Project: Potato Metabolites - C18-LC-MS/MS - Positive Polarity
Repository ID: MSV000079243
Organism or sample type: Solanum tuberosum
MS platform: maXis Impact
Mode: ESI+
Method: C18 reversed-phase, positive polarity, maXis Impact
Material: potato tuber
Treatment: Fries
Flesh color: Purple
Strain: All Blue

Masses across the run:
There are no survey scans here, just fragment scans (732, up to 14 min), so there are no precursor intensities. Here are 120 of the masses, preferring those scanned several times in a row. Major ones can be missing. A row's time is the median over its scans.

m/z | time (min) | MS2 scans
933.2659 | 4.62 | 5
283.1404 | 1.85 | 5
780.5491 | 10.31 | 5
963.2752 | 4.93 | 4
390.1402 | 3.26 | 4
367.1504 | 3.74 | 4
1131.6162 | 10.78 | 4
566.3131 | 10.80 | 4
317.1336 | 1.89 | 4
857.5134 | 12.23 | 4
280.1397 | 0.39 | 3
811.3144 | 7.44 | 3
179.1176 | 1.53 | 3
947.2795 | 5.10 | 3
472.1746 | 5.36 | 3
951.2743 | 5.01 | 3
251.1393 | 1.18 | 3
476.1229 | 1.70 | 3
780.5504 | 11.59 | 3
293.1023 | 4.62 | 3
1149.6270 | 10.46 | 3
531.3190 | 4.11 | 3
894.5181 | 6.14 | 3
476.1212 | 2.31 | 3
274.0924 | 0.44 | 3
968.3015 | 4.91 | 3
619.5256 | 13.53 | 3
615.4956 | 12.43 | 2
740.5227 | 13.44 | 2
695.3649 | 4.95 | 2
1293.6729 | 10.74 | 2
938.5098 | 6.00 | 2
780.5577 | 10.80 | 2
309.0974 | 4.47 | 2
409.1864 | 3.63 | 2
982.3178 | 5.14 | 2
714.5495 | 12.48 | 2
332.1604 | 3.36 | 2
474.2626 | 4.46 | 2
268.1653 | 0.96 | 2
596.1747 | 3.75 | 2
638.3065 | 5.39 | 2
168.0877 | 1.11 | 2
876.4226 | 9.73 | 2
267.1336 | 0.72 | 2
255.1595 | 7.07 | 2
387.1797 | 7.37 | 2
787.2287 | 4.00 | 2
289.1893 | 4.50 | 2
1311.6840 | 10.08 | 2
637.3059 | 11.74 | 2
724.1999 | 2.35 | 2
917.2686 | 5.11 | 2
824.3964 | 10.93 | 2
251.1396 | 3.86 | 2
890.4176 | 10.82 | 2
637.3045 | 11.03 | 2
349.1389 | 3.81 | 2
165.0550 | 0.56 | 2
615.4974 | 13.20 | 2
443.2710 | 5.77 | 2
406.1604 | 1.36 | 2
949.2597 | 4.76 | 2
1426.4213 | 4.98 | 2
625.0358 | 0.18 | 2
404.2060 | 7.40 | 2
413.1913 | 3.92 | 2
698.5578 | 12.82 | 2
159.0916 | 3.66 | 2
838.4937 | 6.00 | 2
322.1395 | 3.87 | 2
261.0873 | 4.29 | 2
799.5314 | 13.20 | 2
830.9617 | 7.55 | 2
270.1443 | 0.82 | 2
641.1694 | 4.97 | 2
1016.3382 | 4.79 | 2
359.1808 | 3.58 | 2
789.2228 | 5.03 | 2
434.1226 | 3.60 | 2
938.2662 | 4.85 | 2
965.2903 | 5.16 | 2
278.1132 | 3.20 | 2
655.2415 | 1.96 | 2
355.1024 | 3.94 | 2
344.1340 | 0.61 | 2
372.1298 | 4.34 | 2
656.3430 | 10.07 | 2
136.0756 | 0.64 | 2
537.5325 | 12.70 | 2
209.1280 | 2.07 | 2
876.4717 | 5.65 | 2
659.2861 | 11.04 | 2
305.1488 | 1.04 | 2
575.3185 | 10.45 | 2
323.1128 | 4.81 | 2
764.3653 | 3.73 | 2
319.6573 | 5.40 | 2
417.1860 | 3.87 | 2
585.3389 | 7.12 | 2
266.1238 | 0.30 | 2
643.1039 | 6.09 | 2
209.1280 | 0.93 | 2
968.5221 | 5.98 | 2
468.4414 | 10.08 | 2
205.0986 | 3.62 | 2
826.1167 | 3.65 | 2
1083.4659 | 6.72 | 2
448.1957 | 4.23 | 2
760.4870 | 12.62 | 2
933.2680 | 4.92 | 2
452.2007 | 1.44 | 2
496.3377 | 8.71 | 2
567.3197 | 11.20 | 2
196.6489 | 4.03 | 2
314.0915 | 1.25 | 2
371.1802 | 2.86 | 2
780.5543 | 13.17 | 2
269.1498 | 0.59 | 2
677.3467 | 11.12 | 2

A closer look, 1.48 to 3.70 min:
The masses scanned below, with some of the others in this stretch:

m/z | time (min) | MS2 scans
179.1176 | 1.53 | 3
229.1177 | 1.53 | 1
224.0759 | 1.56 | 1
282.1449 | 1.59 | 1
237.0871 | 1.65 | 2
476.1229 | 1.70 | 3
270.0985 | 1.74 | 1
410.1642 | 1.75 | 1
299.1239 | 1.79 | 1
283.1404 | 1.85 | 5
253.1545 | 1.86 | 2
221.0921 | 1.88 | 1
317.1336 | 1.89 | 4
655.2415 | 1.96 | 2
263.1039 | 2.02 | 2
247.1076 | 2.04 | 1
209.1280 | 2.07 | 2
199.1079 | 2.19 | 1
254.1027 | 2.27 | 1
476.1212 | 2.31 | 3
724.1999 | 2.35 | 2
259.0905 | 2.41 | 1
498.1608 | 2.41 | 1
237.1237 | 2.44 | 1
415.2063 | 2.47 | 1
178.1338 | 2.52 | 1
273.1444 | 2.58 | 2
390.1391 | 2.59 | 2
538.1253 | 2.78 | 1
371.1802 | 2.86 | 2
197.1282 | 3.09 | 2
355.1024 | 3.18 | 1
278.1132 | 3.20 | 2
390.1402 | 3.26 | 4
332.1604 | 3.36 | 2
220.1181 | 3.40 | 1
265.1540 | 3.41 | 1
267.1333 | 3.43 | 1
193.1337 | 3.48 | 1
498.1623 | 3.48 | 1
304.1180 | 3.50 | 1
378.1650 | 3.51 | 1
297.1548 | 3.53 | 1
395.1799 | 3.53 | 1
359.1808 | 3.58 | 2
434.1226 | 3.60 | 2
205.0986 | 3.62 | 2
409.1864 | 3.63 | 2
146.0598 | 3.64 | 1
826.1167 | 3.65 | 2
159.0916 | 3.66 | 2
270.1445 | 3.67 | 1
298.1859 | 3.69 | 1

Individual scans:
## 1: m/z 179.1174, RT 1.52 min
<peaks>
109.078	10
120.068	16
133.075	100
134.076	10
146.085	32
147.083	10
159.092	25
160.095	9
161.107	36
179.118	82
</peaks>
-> The ion is C10H15N2O+. Estimated probability 0.99.
Peak assignments: m/z 179.118 precursor; m/z 161.107 C10H13N2+ (loss of H2O); m/z 133.075 C8H9N2+ (loss of C2H6O)

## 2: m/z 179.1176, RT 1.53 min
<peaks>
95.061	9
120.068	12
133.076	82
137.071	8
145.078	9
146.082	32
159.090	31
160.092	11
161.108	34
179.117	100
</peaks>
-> The ion is C10H15N2O+. Estimated probability 0.99.
Peak assignments: m/z 179.117 precursor; m/z 161.108 C10H13N2+ (loss of H2O); m/z 137.071 C7H9N2O+ (loss of C3H6); m/z 133.076 C8H9N2+ (loss of C2H6O); m/z 95.061 C5H7N2+ (loss of C5H8O)

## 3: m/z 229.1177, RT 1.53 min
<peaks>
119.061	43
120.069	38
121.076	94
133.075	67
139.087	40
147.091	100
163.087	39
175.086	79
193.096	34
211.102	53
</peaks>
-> Ion C10H17N2O4+, likely [M+H]+ of C10H16N2O4; structure open. Estimated probability 0.95. Class: Diazines.
Peak assignments: m/z 193.096 C10H13N2O2+ (loss of 2 H2O); m/z 175.086 C10H11N2O+ (loss of 3 H2O); m/z 163.087 C9H11N2O+; m/z 147.091 C9H11N2+; m/z 139.087 C7H11N2O+ (loss of C3H6O3); m/z 133.075 C8H9N2+; m/z 121.076 C7H9N2+; m/z 119.061 C7H7N2+

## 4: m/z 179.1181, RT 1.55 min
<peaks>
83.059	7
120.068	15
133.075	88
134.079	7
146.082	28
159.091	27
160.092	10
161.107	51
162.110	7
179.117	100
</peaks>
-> The ion is C10H15N2O+. Estimated probability 0.99.
Peak assignments: m/z 179.117 precursor; m/z 161.107 C10H13N2+ (loss of H2O); m/z 133.075 C8H9N2+ (loss of C2H6O); m/z 83.059 C4H7N2+ (loss of C6H8O)

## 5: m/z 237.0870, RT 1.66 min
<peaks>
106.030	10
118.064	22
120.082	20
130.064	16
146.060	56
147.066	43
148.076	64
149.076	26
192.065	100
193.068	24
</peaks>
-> Ion C11H13N2O4+, likely [M+H]+ of C11H12N2O4; structure open. Estimated probability 0.91.
Peak assignments: m/z 192.065 C10H10NO3+ (loss of CH3NO); m/z 148.076 C9H10NO+ (loss of C2H3NO3); m/z 146.060 C9H8NO+ (loss of C2H5NO3); m/z 130.064 C9H8N+; m/z 120.082 C8H10N+; m/z 118.064 C8H8N+; m/z 106.030 C6H4NO+

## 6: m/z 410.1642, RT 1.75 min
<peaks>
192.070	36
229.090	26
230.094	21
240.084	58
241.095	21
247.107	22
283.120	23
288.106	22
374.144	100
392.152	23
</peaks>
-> Neutral losses: H2O to 392.152, 2 H2O to 374.144.

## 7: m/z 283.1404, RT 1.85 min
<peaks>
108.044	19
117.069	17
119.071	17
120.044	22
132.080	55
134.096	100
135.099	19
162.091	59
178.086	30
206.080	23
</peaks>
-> Ion C12H19N4O4+, likely [M+H]+ of C12H18N4O4; structure open. Estimated probability 0.92. Class: Carboxylic acids and derivatives.
Peak assignments: m/z 206.080 C11H12NO3+ (loss of CH7N3O); m/z 178.086 C10H12NO2+; m/z 162.091 C10H12NO+; m/z 134.096 C9H12N+; m/z 132.080 C9H10N+; m/z 120.044 C7H6NO+; m/z 119.071 C5H11O3+; m/z 117.069 C9H9+; m/z 108.044 C6H6NO+

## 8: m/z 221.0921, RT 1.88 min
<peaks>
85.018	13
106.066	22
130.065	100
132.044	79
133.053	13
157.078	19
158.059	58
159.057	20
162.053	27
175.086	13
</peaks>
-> Best ion formula, uncertain: C11H13N2O3+. Estimated probability 0.85.
Peak assignments: m/z 175.086 C10H11N2O+ (loss of CH2O2); m/z 162.053 C9H8NO2+ (loss of C2H5NO); m/z 158.059 C10H8NO+ (loss of CH5NO2); m/z 132.044 C8H6NO+ (loss of C3H7NO2); m/z 130.065 C9H8N+ (loss of C2H5NO3); m/z 106.066 C7H8N+

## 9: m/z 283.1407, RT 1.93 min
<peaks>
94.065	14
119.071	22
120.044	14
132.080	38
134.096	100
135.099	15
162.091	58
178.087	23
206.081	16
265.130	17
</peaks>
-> Ion C12H19N4O4+, likely [M+H]+ of C12H18N4O4; structure open. Estimated probability 0.93. Class: Carboxylic acids and derivatives.
Peak assignments: m/z 265.130 C12H17N4O3+ (loss of H2O); m/z 206.081 C11H12NO3+ (loss of CH7N3O); m/z 178.087 C10H12NO2+; m/z 162.091 C10H12NO+; m/z 134.096 C9H12N+; m/z 132.080 C9H10N+; m/z 120.044 C7H6NO+; m/z 119.071 C5H11O3+; m/z 94.065 C6H8N+

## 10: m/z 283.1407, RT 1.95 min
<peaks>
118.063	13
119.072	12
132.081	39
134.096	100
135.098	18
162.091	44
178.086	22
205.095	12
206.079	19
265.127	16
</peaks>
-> Ion C12H19N4O4+, likely [M+H]+ of C12H18N4O4; structure open. Estimated probability 0.93. Class: Carboxylic acids and derivatives.
Peak assignments: m/z 265.127 C12H17N4O3+ (loss of H2O); m/z 205.095 C11H13N2O2+ (loss of CH6N2O2); m/z 178.086 C10H12NO2+; m/z 162.091 C10H12NO+; m/z 134.096 C9H12N+; m/z 132.081 C9H10N+; m/z 119.072 C5H11O3+; m/z 118.063 C8H8N+

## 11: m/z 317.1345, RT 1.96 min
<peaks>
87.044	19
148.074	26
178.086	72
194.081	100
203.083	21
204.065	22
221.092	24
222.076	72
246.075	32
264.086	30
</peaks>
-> Best ion formula, uncertain: C13H21N2O7+. Estimated probability 0.61.
Peak assignments: m/z 264.086 C13H14NO5+ (loss of 2 H2O + NH3); m/z 246.075 C13H12NO4+; m/z 222.076 C11H12NO4+; m/z 221.092 C11H13N2O3+; m/z 204.065 C11H10NO3+; m/z 203.083 C11H11N2O2+; m/z 194.081 C10H12NO3+; m/z 178.086 C10H12NO2+; m/z 148.074 C9H10NO+; m/z 87.044 C4H7O2+

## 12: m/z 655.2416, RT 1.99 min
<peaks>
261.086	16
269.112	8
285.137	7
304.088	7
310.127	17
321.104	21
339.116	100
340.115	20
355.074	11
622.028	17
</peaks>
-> Best ion formula, uncertain: C26H40N4NaO14+. Another ion of the same compound would help confirm this. Estimated probability 0.50.

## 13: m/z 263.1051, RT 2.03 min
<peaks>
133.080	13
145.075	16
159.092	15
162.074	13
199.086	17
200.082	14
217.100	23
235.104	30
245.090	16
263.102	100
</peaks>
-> Best ion formula, uncertain: C13H15N2O4+. This scan alone may not settle the call.

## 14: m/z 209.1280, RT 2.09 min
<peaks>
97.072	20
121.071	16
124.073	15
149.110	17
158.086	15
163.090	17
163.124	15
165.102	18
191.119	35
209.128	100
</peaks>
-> Best ion formula, uncertain: C11H17N2O2+.

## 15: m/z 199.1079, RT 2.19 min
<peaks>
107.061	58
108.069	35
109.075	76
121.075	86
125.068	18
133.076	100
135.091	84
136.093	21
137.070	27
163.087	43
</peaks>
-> Ion C9H15N2O3+, likely [M+H]+ of C9H14N2O3; structure open. Estimated probability 0.97. Class: Diazines.
Peak assignments: m/z 163.087 C9H11N2O+ (loss of 2 H2O); m/z 137.070 C7H9N2O+ (loss of C2H6O2); m/z 135.091 C8H11N2+ (loss of CH2O2 + H2O); m/z 133.076 C8H9N2+; m/z 121.075 C7H9N2+ (loss of C2H6O3); m/z 109.075 C6H9N2+ (loss of C3H6O3); m/z 107.061 C6H7N2+ (loss of C3H8O3)
Chance of each structure for C9H14N2O3 [M+H]+: 2-Methyl-3-(2',3',4'-trihydroxybutyl)pyrazine, Cc1nccnc1CC(O)C(O)CO 36%; 4-(6-methylpyrazin-2-yl)butane-1,2,3-triol, Cc1cncc(CC(O)C(O)CO)n1 17%; not listed 47%

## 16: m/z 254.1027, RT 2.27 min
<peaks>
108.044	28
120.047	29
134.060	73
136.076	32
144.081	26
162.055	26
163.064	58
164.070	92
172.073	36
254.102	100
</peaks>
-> Best ion formula, uncertain: C12H16NO5+. Estimated probability 0.90.
Peak assignments: m/z 254.102 precursor; m/z 164.070 C9H10NO2+ (loss of C3H6O3); m/z 162.055 C9H8NO2+ (loss of C3H8O3); m/z 144.081 C10H10N+; m/z 136.076 C8H10NO+; m/z 134.060 C8H8NO+; m/z 108.044 C6H6NO+

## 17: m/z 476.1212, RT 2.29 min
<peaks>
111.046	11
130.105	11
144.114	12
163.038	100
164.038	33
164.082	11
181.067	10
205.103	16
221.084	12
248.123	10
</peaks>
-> Ion C19H26NO11S+, likely [M+H]+ of C19H25NO11S; structure open. This scan alone may not settle the call. Estimated probability 0.84.
Peak assignments: m/z 221.084 C9H17O4S+; m/z 181.067 C10H13OS+; m/z 164.038 C5H10NO3S+; m/z 163.038 C9H7O3+

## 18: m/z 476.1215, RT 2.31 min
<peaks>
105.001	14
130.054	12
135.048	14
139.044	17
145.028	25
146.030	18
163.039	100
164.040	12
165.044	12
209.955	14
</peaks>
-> Best ion formula, uncertain: C22H22NO11+. Estimated probability 0.63.
Peak assignments: m/z 163.039 C9H7O3+; m/z 145.028 C9H5O2+
Chance of each structure for C22H18O11 [M+NH4]+: O=C(C=Cc1ccc(O)c(O)c1)OC(=O)CC(O)C(=O)OC(=O)C=Cc1ccc(O)c(O)c1 10%; O=C(C=Cc1ccc(O)c(O)c1)OC(C(=O)O)C(O)(C(=O)O)C(=O)C=Cc1ccccc1O 5%; not listed 85%

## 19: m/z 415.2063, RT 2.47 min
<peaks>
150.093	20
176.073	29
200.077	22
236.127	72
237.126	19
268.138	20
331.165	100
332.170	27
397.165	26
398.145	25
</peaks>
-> Unknown.

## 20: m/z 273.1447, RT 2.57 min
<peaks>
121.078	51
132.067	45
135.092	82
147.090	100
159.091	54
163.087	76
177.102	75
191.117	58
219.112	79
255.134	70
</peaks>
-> Ion C12H21N2O5+, likely [M+H]+ of C12H20N2O5; structure open. Estimated probability 0.97. Class: Diazines.
Peak assignments: m/z 255.134 C12H19N2O4+ (loss of H2O); m/z 219.112 C12H15N2O2+ (loss of 3 H2O); m/z 191.117 C11H15N2O+; m/z 177.102 C10H13N2O+; m/z 163.087 C9H11N2O+; m/z 159.091 C10H11N2+; m/z 147.090 C9H11N2+; m/z 135.092 C8H11N2+; m/z 132.067 C5H10NO3+
Chance of each structure for C12H20N2O5 [M+H]+: 4-[5-(3,4-dihydroxybutyl)pyrazin-2-yl]butane-1,2,3-triol, OCC(O)CCc1cnc(CC(O)C(O)CO)cn1 18%; not listed 82%

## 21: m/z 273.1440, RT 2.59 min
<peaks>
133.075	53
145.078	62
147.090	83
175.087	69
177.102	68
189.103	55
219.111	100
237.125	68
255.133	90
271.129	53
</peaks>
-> Ion C12H21N2O5+, likely [M+H]+ of C12H20N2O5; structure open. Estimated probability 0.97. Class: Diazines.
Peak assignments: m/z 255.133 C12H19N2O4+ (loss of H2O); m/z 237.125 C12H17N2O3+ (loss of 2 H2O); m/z 219.111 C12H15N2O2+ (loss of 3 H2O); m/z 189.103 C11H13N2O+; m/z 177.102 C10H13N2O+; m/z 175.087 C10H11N2O+; m/z 147.090 C9H11N2+; m/z 133.075 C8H9N2+
Chance of each structure for C12H20N2O5 [M+H]+: 4-[5-(3,4-dihydroxybutyl)pyrazin-2-yl]butane-1,2,3-triol, OCC(O)CCc1cnc(CC(O)C(O)CO)cn1 18%; not listed 82%

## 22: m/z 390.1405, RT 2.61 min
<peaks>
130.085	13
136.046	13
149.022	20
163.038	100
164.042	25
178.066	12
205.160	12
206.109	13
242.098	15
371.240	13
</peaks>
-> Best ion formula, uncertain: C16H24NO10+. Another ion of the same compound would help confirm this. Estimated probability 0.62.
Peak assignments: m/z 205.160 C14H21O+; m/z 178.066 C13H8N+; m/z 163.038 C9H7O3+; m/z 149.022 C8H5O3+; m/z 130.085 C6H12NO2+

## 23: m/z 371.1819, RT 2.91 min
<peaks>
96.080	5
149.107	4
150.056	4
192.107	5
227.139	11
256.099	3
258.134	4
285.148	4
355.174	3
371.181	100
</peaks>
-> No annotation.

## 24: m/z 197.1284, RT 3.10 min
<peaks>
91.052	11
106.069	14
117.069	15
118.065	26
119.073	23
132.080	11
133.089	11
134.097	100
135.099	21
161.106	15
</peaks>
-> Ion C10H17N2O2+, likely [M+H]+ of C10H16N2O2; structure open. Estimated probability 0.80.
Peak assignments: m/z 161.106 C10H13N2+ (loss of 2 H2O); m/z 134.097 C9H12N+ (loss of CH5NO2); m/z 132.080 C9H10N+; m/z 118.065 C8H8N+; m/z 117.069 C9H9+

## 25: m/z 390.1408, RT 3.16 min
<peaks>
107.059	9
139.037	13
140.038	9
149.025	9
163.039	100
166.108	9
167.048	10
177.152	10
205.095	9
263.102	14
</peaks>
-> Ion C16H24NO10+, likely [M+NH4]+ of C16H20O10; structure open. This scan alone may not settle the call. Estimated probability 0.82.
Peak assignments: m/z 167.048 C12H7O+; m/z 166.108 C6H16NO4+; m/z 163.039 C9H7O3+; m/z 139.037 C7H7O3+

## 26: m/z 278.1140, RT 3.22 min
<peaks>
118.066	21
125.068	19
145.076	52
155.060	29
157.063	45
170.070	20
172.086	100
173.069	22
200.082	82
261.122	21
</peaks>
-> Ion C13H16N3O4+, likely [M+H]+ of C13H15N3O4; structure open. Estimated probability 0.83.
Peak assignments: m/z 200.082 C11H10N3O+ (loss of C2H6O3); m/z 173.069 C10H9N2O+; m/z 172.086 C10H10N3+; m/z 170.070 C10H8N3+; m/z 155.060 C10H7N2+; m/z 145.076 C9H9N2+; m/z 118.066 C8H8N+

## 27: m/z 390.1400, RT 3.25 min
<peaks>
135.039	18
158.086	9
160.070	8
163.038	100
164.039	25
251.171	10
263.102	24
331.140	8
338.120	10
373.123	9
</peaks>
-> Best ion formula, uncertain: C16H24NO10+. This scan alone may not settle the call. Estimated probability 0.87.
Peak assignments: m/z 331.140 C15H23O8+ (loss of CHNO2); m/z 163.038 C9H7O3+

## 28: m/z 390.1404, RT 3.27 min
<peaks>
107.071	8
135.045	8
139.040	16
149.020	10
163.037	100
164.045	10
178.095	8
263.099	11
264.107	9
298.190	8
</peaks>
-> Best ion formula, uncertain: C16H24NO10+. This scan alone may not settle the call. Some main peaks are unassigned, so the spectrum may be mixed.

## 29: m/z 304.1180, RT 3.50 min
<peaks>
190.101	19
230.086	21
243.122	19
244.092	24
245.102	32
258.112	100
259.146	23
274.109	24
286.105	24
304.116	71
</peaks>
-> Neutral losses: H2O to 286.105, CH2O to 274.109, CH2O2 to 258.112.

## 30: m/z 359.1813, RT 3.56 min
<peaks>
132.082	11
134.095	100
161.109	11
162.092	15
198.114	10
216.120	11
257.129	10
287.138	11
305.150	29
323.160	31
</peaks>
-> Ion C16H27N2O7+, likely [M+H]+ of C16H26N2O7; structure open. Estimated probability 0.81.
Peak assignments: m/z 323.160 C16H23N2O5+ (loss of 2 H2O); m/z 305.150 C16H21N2O4+ (loss of 3 H2O); m/z 287.138 C16H19N2O3+; m/z 257.129 C15H17N2O2+; m/z 216.120 C10H18NO4+; m/z 198.114 C10H16NO3+; m/z 162.092 C10H12NO+; m/z 161.109 C10H13N2+; m/z 134.095 C9H12N+; m/z 132.082 C9H10N+
Chance of each structure for C16H26N2O7 [M+H]+: O=Cc1ccc(CO)n1CCCCNCC(=O)C(O)C(O)C(O)CO (in silico) 15%; not listed 85%

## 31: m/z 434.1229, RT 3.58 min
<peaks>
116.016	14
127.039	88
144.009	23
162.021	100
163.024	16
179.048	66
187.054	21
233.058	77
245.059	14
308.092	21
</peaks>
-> Ion C16H24N3O9S+, likely [M+H]+ of C16H23N3O9S; structure open. Estimated probability 0.95. Class: Carboxylic acids and derivatives.
Peak assignments: m/z 162.021 C5H8NO3S+; m/z 127.039 C6H7O3+; m/z 116.016 C4H6NOS+

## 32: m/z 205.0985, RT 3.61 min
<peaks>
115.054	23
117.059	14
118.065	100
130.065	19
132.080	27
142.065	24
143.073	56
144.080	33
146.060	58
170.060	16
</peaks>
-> Putatively Tryptophan (C11H12N2O2, [M+H]+): NC(Cc1c[nH]c2ccccc12)C(=O)O. Compound class: Indoles and derivatives.
Peak assignments: m/z 170.060 C11H8NO+ (loss of H2O + NH3); m/z 146.060 C9H8NO+ (loss of C2H5NO); m/z 144.080 C10H10N+ (loss of CH3NO2); m/z 142.065 C10H8N+ (loss of CH5NO2); m/z 132.080 C9H10N+ (piece *Cc1c[nH]c2ccccc12); m/z 130.065 C9H8N+ indolylmethyl (quinolinium); m/z 118.065 C8H8N+ (piece *c1c[nH]c2ccccc12); m/z 115.054 C9H7+ (loss of C2H6N2O2)

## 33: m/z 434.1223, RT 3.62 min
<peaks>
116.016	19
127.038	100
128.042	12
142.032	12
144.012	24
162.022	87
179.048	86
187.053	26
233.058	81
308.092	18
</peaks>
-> Ion C16H24N3O9S+, likely [M+H]+ of C16H23N3O9S; structure open. Estimated probability 0.97. Class: Carboxylic acids and derivatives.
Peak assignments: m/z 162.022 C5H8NO3S+; m/z 144.012 C5H6NO2S+; m/z 142.032 C6H8NOS+; m/z 127.038 C6H7O3+; m/z 116.016 C4H6NOS+

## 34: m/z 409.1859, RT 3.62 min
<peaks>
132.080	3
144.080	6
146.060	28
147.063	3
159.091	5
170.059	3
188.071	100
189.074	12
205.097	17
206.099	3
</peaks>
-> The ion is C22H25N4O4+. Estimated probability 0.99. Class: Indoles and derivatives.
Peak assignments: m/z 205.097 C11H13N2O2+; m/z 188.071 C11H10NO2+; m/z 159.091 C10H11N2+; m/z 146.060 C9H8NO+; m/z 144.080 C10H10N+

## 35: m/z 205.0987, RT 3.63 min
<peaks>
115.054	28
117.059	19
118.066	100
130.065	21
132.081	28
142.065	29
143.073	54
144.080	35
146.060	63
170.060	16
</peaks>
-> Putatively Tryptophan (C11H12N2O2, [M+H]+): NC(Cc1c[nH]c2ccccc12)C(=O)O. Class: Organoheterocyclic compounds > Indoles and derivatives.
Peak assignments: m/z 170.060 C11H8NO+ (loss of H2O + NH3); m/z 146.060 C9H8NO+ (loss of C2H5NO); m/z 144.080 C10H10N+ (loss of CH3NO2); m/z 142.065 C10H8N+ (loss of CH5NO2); m/z 132.081 C9H10N+ (piece *Cc1c[nH]c2ccccc12); m/z 130.065 C9H8N+ indolylmethyl (quinolinium); m/z 118.066 C8H8N+ (piece *c1c[nH]c2ccccc12); m/z 115.054 C9H7+ (loss of C2H6N2O2)

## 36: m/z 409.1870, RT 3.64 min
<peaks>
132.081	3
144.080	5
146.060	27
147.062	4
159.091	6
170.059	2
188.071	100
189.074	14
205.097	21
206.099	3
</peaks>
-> The ion is C22H25N4O4+. Estimated probability 0.99. Class: Indoles and derivatives.
Peak assignments: m/z 205.097 C11H13N2O2+; m/z 188.071 C11H10NO2+; m/z 159.091 C10H11N2+; m/z 146.060 C9H8NO+; m/z 144.080 C10H10N+

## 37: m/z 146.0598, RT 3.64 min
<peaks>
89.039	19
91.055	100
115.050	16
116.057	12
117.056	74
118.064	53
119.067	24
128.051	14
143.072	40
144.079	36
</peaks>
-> The ion is C9H8NO+. Estimated probability 1.00. Class: Indoles and derivatives. Possibly formed in the source.
Peak assignments: m/z 118.064 C8H8N+ (loss of CO); m/z 91.055 C7H7+ (loss of C2HNO); m/z 89.039 C7H5+ (loss of C2H3NO)

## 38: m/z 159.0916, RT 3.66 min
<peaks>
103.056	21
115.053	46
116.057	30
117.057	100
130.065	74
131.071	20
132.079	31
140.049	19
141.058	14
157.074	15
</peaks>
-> Ion C10H11N2+, likely [M+H]+ of C10H10N2; structure open. Estimated probability 0.90. Class: Indoles and derivatives.
Peak assignments: m/z 132.079 C9H10N+ (loss of HCN); m/z 130.065 C9H8N+ (loss of CH3N); m/z 115.053 C9H7+ (loss of CH4N2); m/z 103.056 C8H7+ (loss of C2H4N2)
Chance of each structure for C10H10N2 [M+H]+: 1,2,3,4-tetrahydropyrrolo[2,3-b]indole, c1ccc2c3c([nH]c2c1)NCC3 39%; 3-(aziridin-2-yl)-1H-indole, c1ccc2c(C3CN3)c[nH]c2c1 10%; 2-(1H-indol-3-yl)ethanimine, N=CCc1c[nH]c2ccccc12 6%; not listed 45%

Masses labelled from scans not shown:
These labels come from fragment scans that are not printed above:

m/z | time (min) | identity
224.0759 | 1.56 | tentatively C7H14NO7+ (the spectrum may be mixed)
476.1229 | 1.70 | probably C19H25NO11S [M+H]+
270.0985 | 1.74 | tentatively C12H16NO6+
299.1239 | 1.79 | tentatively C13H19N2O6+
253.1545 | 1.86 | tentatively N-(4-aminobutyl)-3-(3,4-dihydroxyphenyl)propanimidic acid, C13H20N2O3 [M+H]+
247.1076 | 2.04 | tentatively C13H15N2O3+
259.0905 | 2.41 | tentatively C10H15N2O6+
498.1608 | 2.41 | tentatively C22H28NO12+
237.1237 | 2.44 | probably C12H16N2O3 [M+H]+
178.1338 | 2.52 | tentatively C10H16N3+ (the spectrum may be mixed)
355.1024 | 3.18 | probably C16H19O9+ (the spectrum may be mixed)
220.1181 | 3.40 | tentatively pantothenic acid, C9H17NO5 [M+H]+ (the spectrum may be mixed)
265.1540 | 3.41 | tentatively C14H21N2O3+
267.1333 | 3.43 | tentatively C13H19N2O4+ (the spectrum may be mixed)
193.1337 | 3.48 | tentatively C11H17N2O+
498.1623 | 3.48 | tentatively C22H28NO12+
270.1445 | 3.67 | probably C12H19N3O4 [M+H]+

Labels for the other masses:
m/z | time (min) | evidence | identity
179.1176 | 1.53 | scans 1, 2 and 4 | C10H15N2O+
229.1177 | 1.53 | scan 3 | probably C10H16N2O4 [M+H]+
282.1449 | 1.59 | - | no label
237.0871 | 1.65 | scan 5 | probably C11H12N2O4 [M+H]+
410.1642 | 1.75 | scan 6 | no label
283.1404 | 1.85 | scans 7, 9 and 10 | probably C12H18N4O4 [M+H]+
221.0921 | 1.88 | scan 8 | tentatively C11H13N2O3+
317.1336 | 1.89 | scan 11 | tentatively C13H21N2O7+
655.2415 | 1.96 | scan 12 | tentatively C26H40N4NaO14+
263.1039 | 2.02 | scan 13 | tentatively C13H15N2O4+
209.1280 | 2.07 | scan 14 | tentatively C11H17N2O2+
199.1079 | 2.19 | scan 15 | probably C9H14N2O3 [M+H]+
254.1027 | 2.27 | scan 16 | tentatively C12H16NO5+
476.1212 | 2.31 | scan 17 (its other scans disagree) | probably C19H25NO11S [M+H]+
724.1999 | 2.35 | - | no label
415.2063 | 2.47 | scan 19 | no label
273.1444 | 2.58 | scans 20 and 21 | probably C12H20N2O5 [M+H]+
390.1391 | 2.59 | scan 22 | tentatively C16H24NO10+
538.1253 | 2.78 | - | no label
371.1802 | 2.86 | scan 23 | no label
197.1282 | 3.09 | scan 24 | probably C10H16N2O2 [M+H]+
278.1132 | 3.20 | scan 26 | probably C13H15N3O4 [M+H]+
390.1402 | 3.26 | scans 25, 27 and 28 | probably C16H20O10 [M+NH4]+
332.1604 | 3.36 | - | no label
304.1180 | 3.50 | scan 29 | no label
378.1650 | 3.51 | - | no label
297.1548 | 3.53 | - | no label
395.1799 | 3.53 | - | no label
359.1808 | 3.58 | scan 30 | probably C16H26N2O7 [M+H]+
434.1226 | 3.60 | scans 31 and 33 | probably C16H23N3O9S [M+H]+
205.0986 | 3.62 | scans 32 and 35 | putatively Tryptophan, C11H12N2O2 [M+H]+
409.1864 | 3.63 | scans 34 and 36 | C22H25N4O4+
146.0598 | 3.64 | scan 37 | C9H8NO+
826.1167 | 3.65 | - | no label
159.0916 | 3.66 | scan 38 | probably C10H10N2 [M+H]+
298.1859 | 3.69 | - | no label